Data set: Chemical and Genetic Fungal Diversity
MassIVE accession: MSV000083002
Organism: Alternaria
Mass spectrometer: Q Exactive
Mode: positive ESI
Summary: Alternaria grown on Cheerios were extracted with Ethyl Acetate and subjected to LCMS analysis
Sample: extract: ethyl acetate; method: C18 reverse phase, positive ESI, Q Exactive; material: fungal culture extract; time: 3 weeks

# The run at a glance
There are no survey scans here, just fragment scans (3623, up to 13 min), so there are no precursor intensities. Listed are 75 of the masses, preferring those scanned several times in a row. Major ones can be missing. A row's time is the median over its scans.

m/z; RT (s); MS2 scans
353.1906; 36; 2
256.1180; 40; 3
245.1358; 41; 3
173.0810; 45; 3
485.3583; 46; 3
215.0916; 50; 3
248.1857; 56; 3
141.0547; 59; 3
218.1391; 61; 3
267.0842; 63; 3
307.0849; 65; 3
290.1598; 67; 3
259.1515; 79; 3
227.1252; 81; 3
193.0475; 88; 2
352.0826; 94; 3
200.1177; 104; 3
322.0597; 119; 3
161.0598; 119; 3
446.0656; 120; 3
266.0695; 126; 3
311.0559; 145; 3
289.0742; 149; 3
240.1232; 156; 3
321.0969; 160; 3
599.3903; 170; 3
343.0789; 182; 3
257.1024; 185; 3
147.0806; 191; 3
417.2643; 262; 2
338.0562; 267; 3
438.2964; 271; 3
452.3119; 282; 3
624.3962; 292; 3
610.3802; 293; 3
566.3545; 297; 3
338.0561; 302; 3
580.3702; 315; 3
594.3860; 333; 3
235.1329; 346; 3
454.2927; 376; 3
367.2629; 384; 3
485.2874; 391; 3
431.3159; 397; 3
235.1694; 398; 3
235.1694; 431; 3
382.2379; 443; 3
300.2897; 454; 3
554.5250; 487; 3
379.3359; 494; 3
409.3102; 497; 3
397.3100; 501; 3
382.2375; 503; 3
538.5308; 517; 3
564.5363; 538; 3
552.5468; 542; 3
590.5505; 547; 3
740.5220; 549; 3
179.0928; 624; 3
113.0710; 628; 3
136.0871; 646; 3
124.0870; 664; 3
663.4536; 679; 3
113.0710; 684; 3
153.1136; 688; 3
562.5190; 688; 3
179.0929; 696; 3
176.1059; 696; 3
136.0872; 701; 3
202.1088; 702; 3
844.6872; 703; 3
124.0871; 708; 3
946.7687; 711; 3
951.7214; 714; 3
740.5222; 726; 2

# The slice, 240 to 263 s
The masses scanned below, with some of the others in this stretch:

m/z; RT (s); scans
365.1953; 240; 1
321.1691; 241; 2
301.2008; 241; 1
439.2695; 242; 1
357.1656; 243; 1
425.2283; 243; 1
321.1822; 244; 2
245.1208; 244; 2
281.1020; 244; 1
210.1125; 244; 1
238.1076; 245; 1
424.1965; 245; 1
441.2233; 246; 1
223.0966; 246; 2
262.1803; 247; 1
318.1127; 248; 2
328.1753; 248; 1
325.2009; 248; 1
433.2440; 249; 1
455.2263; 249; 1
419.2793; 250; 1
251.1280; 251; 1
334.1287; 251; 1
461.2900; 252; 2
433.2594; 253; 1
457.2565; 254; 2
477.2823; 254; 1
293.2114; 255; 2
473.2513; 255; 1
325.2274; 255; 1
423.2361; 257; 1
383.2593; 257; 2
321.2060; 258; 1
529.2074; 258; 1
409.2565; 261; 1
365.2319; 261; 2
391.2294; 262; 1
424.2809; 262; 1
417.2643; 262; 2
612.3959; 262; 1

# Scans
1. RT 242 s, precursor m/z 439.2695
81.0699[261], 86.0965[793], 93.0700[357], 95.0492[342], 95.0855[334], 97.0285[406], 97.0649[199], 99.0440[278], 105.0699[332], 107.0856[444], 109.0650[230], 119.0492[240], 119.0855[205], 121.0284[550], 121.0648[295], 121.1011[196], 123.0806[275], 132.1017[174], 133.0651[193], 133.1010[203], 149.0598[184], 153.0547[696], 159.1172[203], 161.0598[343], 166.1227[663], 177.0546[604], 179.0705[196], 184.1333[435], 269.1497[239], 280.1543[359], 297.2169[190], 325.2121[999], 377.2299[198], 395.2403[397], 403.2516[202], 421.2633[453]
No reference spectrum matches. No formula scored well. Fragments with one fitting formula: 166.1227 C10H16NO+, 159.1172 C12H15+, 153.0547 C8H9O3+, 133.1010 C10H13+, 132.1017 C6H14NO2+, 123.0806 C8H11O+, 121.0648 C8H9O+, 119.0855 C9H11+, 109.0650 C7H9O+, 107.0856 C8H11+, 105.0699 C8H9+, 99.0440 C5H7O2+, 97.0649 C6H9O+, 97.0285 C5H5O2+, 95.0855 C7H11+, 95.0492 C6H7O+, 93.0700 C7H9+, 86.0965 C5H12N+, 81.0699 C6H9+. Commonly read as 86.0965 (leucine or isoleucine immonium), though other structures fit.

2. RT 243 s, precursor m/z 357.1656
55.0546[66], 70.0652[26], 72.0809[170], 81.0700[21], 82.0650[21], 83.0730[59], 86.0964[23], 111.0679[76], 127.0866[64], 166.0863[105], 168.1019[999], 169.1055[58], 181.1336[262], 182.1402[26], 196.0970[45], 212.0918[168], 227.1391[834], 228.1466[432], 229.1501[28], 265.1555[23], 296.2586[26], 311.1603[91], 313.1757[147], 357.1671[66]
Best ion formula, uncertain: C16H25N2O7+.
Peak formulas, by exact mass: 55.0546 C4H7+; 72.0809 C4H10N+; 127.0866 C6H11N2O+; 166.0863 C9H12NO2+; 168.1019 C9H14NO2+; 181.1336 C10H17N2O+; 196.0970 C10H14NO3+; 212.0918 C10H14NO4+; 227.1391 C11H19N2O3+; 311.1603 C15H23N2O5+; 313.1757 C15H25N2O5+; 357.1671 precursor

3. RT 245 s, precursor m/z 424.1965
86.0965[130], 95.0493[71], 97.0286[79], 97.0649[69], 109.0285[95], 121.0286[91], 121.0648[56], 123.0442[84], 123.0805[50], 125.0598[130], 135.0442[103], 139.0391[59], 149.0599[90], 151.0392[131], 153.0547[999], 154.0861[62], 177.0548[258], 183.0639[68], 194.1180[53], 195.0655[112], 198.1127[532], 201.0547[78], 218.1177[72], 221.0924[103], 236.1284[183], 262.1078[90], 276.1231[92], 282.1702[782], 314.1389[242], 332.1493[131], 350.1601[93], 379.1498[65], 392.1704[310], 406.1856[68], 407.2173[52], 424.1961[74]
Ion formula C21H30NO8+; adduct and structure open.
Peak formulas, by exact mass: 86.0965 C5H12N+; 95.0493 C6H7O+; 97.0286 C5H5O2+; 97.0649 C6H9O+; 109.0285 C6H5O2+; 121.0286 C7H5O2+; 121.0648 C8H9O+; 123.0442 C7H7O2+; 123.0805 C8H11O+; 125.0598 C7H9O2+; 135.0442 C8H7O2+; 139.0391 C7H7O3+; 149.0599 C9H9O2+; 151.0392 C8H7O3+; 153.0547 C8H9O3+; 154.0861 C8H12NO2+; 177.0548 C10H9O3+; 194.1180 C11H16NO2+; 195.0655 C10H11O4+; 198.1127 C10H16NO3+; 201.0547 C12H9O3+; 218.1177 C13H16NO2+; 236.1284 C13H18NO3+; 262.1078 C14H16NO4+; 276.1231 C15H18NO4+; 282.1702 C15H24NO4+; 314.1389 C18H20NO4+; 332.1493 C18H22NO5+; 350.1601 C18H24NO6+; 392.1704 C20H26NO7+; 406.1856 C21H28NO7+; 424.1961 precursor

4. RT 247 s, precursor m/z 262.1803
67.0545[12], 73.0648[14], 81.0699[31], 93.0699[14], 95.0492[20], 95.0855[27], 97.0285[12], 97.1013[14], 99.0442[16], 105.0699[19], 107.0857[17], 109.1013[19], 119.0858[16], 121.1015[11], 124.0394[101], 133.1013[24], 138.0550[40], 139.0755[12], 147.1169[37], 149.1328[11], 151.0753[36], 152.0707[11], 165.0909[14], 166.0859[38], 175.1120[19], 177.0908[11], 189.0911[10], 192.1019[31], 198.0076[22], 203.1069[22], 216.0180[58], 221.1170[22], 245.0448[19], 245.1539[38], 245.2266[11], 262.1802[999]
Best ion formula, uncertain: C16H24NO2+.
Peak formulas, by exact mass: 67.0545 C5H7+; 73.0648 C4H9O+; 81.0699 C6H9+; 93.0699 C7H9+; 95.0492 C6H7O+; 95.0855 C7H11+; 97.0285 C5H5O2+; 97.1013 C7H13+; 99.0442 C5H7O2+; 105.0699 C8H9+; 107.0857 C8H11+; 109.1013 C8H13+; 119.0858 C9H11+; 124.0394 C6H6NO2+; 133.1013 C10H13+; 138.0550 C7H8NO2+; 139.0755 C8H11O2+; 147.1169 C11H15+; 149.1328 C11H17+; 151.0753 C9H11O2+; 152.0707 C8H10NO2+; 165.0909 C10H13O2+; 166.0859 C9H12NO2+; 175.1120 C12H15O+; 177.0908 C11H13O2+; 189.0911 C12H13O2+; 192.1019 C11H14NO2+; 203.1069 C13H15O2+; 245.1539 C16H21O2+; 262.1802 precursor

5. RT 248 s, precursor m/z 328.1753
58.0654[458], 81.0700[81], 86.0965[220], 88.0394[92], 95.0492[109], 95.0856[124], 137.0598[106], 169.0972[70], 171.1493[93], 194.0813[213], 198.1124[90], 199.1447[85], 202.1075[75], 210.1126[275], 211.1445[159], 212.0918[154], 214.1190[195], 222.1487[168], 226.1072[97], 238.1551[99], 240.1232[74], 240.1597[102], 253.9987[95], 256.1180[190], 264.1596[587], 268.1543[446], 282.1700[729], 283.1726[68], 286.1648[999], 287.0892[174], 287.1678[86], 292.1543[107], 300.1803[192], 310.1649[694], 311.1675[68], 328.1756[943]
Best ion formula, uncertain: C16H26NO6+.
Peak formulas, by exact mass: 58.0654 C3H8N+; 81.0700 C6H9+; 86.0965 C5H12N+; 88.0394 C3H6NO2+; 95.0492 C6H7O+; 95.0856 C7H11+; 137.0598 C8H9O2+; 194.0813 C10H12NO3+; 198.1124 C10H16NO3+; 202.1075 C9H16NO4+; 210.1126 C11H16NO3+; 212.0918 C10H14NO4+; 222.1487 C13H20NO2+; 226.1072 C11H16NO4+; 240.1232 C12H18NO4+; 240.1597 C13H22NO3+; 256.1180 C12H18NO5+; 264.1596 C15H22NO3+; 268.1543 C14H22NO4+; 282.1700 C15H24NO4+; 286.1648 C14H24NO5+; 292.1543 C16H22NO4+; 300.1803 C15H26NO5+; 310.1649 C16H24NO5+; 328.1756 precursor

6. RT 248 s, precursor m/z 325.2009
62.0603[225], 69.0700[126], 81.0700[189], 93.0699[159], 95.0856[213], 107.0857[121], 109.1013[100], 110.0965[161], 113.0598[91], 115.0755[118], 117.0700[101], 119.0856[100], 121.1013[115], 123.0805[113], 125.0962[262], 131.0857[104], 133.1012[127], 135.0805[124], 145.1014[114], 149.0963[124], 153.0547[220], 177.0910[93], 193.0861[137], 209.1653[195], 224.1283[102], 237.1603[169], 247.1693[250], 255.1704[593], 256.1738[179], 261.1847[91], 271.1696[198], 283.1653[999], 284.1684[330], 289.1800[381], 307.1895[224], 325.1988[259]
Likely formula C18H28O5 ([M+H]+, ion C18H29O5+).
Peak formulas, by exact mass: 69.0700 C5H9+; 81.0700 C6H9+; 93.0699 C7H9+; 95.0856 C7H11+; 107.0857 C8H11+; 109.1013 C8H13+; 113.0598 C6H9O2+; 115.0755 C6H11O2+; 117.0700 C9H9+; 119.0856 C9H11+; 123.0805 C8H11O+; 125.0962 C8H13O+; 131.0857 C10H11+; 133.1012 C10H13+; 135.0805 C9H11O+; 145.1014 C11H13+; 149.0963 C10H13O+; 153.0547 C8H9O3+; 177.0910 C11H13O2+; 193.0861 C11H13O3+; 247.1693 C16H23O2+; 261.1847 C17H25O2+; 271.1696 C18H23O2+; 289.1800 C18H25O3+; 307.1895 C18H27O4+; 325.1988 precursor

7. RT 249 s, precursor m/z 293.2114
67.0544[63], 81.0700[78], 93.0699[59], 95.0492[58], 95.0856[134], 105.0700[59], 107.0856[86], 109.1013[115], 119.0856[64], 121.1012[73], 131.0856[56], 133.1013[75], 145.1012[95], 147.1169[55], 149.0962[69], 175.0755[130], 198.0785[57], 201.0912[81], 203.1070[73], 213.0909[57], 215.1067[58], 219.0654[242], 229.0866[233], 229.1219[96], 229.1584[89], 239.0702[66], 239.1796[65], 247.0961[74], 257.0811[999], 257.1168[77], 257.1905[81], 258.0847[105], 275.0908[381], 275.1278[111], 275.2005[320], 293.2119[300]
Ion formula C18H29O3+; adduct and structure open. Some main peaks are unassigned, so the spectrum may be mixed.

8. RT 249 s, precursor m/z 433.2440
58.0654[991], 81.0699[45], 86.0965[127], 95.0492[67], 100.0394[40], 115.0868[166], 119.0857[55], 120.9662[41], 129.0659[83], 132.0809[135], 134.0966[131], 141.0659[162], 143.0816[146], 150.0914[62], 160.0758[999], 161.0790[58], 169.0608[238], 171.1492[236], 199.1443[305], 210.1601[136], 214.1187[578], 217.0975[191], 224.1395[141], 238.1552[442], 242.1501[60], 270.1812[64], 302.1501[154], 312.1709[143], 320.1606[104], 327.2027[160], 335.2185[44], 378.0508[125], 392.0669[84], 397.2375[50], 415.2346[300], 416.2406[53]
Tentatively CC(C)CC1NC(=O)C(C)N(C)C(=O)CNC(=O)C(C(O)c2ccccc2)N(C)C1=O or a related isomer (C22H32N4O5, [M+H]+). Likely class: Carboxylic acids and derivatives.
Peak formulas, by exact mass: 58.0654 C3H8N+; 81.0699 C6H9+; 86.0965 C5H12N+; 95.0492 C6H7O+; 100.0394 C4H6NO2+; 115.0868 C5H11N2O+; 119.0857 C9H11+; 129.0659 C5H9N2O2+; 132.0809 C9H10N+; 134.0966 C9H12N+; 141.0659 C6H9N2O2+; 143.0816 C6H11N2O2+; 150.0914 C9H12NO+; 160.0758 C10H10NO+; 169.0608 C7H9N2O3+; 171.1492 C9H19N2O+; 199.1443 C10H19N2O2+; 210.1601 C11H20N3O+; 214.1187 C9H16N3O3+; 217.0975 C12H13N2O2+; 224.1395 C11H18N3O2+; 238.1552 C12H20N3O2+; 242.1501 C11H20N3O3+; 270.1812 C13H24N3O3+; 302.1501 C16H20N3O3+; 312.1709 C18H22N3O2+; 320.1606 C16H22N3O4+; 327.2027 C15H27N4O4+; 415.2346 C22H31N4O4+

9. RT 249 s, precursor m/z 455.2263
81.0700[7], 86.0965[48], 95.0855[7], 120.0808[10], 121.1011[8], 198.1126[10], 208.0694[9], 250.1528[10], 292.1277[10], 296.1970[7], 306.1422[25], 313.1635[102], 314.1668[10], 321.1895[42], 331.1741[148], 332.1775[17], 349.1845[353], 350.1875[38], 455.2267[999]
Comes out with scan 8, and the two masses fit one molecule, C22H32N4O5, as [M+H]+ there and [M+Na]+ here. Tentatively CC(C)CC1NC(=O)C(C)N(C)C(=O)CNC(=O)C(C(O)c2ccccc2)N(C)C1=O or a related isomer (C22H32N4O5, [M+Na]+).
Peak formulas, by exact mass: 86.0965 C5H12N+; 306.1422 C13H21N3NaO4+; 313.1635 C15H22N4NaO2+; 321.1895 C14H26N4NaO3+; 331.1741 C15H24N4NaO3+; 349.1845 C15H26N4NaO4+; 455.2267 precursor

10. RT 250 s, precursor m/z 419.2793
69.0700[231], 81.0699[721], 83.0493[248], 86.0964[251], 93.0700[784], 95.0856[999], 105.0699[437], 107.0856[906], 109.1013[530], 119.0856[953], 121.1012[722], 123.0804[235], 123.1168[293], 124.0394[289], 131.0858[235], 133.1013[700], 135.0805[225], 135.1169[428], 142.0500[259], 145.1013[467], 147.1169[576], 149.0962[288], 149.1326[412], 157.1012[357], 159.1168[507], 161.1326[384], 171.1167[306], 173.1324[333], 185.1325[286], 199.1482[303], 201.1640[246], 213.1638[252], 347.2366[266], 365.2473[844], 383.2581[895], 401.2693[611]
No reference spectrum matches. No formula scored well. Losses from the precursor: H2O to 401.2693, 2 H2O to 383.2581, 3 H2O to 365.2473. Fragments with one fitting formula: 173.1324 C13H17+, 171.1167 C13H15+, 161.1326 C12H17+, 159.1168 C12H15+, 157.1012 C12H13+, 149.1326 C11H17+, 149.0962 C10H13O+, 147.1169 C11H15+, 145.1013 C11H13+, 142.0500 C6H8NO3+, 135.1169 C10H15+, 135.0805 C9H11O+, 133.1013 C10H13+, 131.0858 C10H11+, 124.0394 C6H6NO2+, 123.1168 C9H15+, 123.0804 C8H11O+, 119.0856 C9H11+, 109.1013 C8H13+, 107.0856 C8H11+, 105.0699 C8H9+, 95.0856 C7H11+, 93.0700 C7H9+, 86.0964 C5H12N+, 83.0493 C5H7O+, 81.0699 C6H9+, 69.0700 C5H9+. Commonly read as 86.0964 (leucine or isoleucine immonium), though other structures fit.

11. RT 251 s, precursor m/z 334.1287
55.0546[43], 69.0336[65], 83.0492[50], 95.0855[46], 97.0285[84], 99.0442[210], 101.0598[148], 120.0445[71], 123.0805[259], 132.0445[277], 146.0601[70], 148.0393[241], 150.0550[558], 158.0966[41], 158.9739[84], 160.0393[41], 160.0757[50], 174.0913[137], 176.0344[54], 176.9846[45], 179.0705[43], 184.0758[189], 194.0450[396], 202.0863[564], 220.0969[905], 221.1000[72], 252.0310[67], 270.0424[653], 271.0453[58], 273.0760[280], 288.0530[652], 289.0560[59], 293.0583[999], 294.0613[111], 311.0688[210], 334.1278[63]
Likely formula C17H19NO6 ([M+H]+, ion C17H20NO6+).
Peak formulas, by exact mass: 55.0546 C4H7+; 69.0336 C4H5O+; 83.0492 C5H7O+; 95.0855 C7H11+; 97.0285 C5H5O2+; 99.0442 C5H7O2+; 101.0598 C5H9O2+; 120.0445 C7H6NO+; 123.0805 C8H11O+; 132.0445 C8H6NO+; 146.0601 C9H8NO+; 148.0393 C8H6NO2+; 150.0550 C8H8NO2+; 158.0966 C11H12N+; 160.0393 C9H6NO2+; 160.0757 C10H10NO+; 174.0913 C11H12NO+; 176.0344 C9H6NO3+; 179.0705 C10H11O3+; 184.0758 C12H10NO+; 194.0450 C9H8NO4+; 202.0863 C12H12NO2+; 220.0969 C12H14NO3+; 273.0760 C15H13O5+; 334.1278 precursor

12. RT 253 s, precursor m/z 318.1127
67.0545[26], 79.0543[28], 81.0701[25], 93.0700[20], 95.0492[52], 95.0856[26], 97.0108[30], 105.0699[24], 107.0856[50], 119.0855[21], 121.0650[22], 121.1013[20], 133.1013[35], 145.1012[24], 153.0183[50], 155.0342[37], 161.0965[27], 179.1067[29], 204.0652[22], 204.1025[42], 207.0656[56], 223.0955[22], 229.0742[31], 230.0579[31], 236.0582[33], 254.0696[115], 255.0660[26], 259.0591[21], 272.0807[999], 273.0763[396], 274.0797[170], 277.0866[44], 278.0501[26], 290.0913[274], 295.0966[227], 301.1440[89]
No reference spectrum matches. No formula scored well. Fragments with one fitting formula: 107.0856 C8H11+, 95.0492 C6H7O+.

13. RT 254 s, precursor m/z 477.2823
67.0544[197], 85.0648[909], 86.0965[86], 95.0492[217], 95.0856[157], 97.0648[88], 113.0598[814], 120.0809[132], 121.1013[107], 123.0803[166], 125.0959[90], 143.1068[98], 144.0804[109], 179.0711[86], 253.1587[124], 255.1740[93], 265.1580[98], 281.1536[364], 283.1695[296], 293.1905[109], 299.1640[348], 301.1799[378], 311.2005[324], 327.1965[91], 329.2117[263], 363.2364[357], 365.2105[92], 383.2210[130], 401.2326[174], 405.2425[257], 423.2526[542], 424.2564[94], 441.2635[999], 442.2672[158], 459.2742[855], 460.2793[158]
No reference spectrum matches. No formula scored well. Fragments with one fitting formula: 144.0804 C10H10N+, 143.1068 C8H15O2+, 125.0959 C8H13O+, 123.0803 C8H11O+, 120.0809 C8H10N+, 113.0598 C6H9O2+, 97.0648 C6H9O+, 95.0856 C7H11+, 95.0492 C6H7O+, 86.0965 C5H12N+, 85.0648 C5H9O+, 67.0544 C5H7+.

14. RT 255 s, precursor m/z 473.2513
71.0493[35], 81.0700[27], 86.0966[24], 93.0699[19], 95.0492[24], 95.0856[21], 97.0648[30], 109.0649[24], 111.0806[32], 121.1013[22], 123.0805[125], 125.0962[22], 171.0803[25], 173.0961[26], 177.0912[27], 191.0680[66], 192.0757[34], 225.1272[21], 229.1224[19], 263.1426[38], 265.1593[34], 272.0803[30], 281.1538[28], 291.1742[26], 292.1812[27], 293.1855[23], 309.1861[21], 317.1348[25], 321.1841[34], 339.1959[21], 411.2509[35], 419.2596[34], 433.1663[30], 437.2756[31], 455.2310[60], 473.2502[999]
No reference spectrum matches. No formula scored well. Losses from the precursor: HCl to 437.2756. Fragments with one fitting formula: 125.0962 C8H13O+, 123.0805 C8H11O+, 111.0806 C7H11O+, 109.0649 C7H9O+, 97.0648 C6H9O+, 95.0856 C7H11+, 95.0492 C6H7O+, 93.0699 C7H9+, 86.0966 C5H12N+, 81.0700 C6H9+, 71.0493 C4H7O+. Commonly read as 86.0966 (leucine or isoleucine immonium), though other structures fit.

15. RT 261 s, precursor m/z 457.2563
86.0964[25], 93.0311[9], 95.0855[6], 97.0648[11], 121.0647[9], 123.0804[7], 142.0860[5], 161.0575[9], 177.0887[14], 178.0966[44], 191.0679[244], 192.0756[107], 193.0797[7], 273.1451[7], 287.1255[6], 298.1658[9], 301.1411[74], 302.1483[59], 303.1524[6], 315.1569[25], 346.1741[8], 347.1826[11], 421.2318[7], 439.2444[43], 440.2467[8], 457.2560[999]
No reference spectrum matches. No formula scored well. Fragments with one fitting formula: 86.0964 C5H12N+.

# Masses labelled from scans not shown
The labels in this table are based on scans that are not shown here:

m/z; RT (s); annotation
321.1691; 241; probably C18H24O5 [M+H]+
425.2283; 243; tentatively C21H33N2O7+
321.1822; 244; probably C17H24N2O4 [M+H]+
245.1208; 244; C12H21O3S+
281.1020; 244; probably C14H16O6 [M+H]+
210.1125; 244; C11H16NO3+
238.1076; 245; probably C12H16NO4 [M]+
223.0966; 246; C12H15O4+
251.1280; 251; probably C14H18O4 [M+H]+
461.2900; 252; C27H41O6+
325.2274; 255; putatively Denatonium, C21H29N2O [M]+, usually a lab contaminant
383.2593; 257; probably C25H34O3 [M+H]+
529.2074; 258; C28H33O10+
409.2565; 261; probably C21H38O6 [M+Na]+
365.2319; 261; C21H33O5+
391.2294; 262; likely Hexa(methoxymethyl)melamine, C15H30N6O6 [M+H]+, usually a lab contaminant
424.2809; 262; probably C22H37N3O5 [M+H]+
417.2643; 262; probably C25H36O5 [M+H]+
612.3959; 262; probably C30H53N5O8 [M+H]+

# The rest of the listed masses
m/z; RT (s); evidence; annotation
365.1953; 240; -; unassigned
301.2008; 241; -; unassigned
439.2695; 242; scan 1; unassigned
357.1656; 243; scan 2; tentatively C16H25N2O7+
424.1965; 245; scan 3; C21H30NO8+
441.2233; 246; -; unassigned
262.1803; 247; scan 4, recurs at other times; tentatively C16H24NO2+ (perhaps background, or a peak's tail)
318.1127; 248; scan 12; unassigned
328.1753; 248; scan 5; tentatively C16H26NO6+
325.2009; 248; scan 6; probably C18H28O5 [M+H]+
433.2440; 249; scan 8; tentatively CC(C)CC1NC(=O)C(C)N(C)C(=O)CNC(=O)C(C(O)c2ccccc2)N(C)C1=O or an isomer, C22H32N4O5 [M+H]+
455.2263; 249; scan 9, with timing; probably [M+Na]+ of the molecule that gives 433.2440 (C22H32N4O5)
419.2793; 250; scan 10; unassigned
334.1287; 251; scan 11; probably C17H19NO6 [M+H]+
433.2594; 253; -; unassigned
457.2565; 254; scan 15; unassigned
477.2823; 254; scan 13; unassigned
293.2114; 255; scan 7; probably C18H29O3+ (the spectrum may be mixed)
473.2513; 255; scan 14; unassigned
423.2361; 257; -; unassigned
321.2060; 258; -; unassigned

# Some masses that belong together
- At 249 s, 2 masses probably come from one molecule, tentatively CC(C)CC1NC(=O)C(C)N(C)C(=O)CNC(=O)C(C(O)c2ccccc2)N(C)C1=O or an isomer (C22H32N4O5): 433.2440 [M+H]+ and 455.2263 [M+Na]+.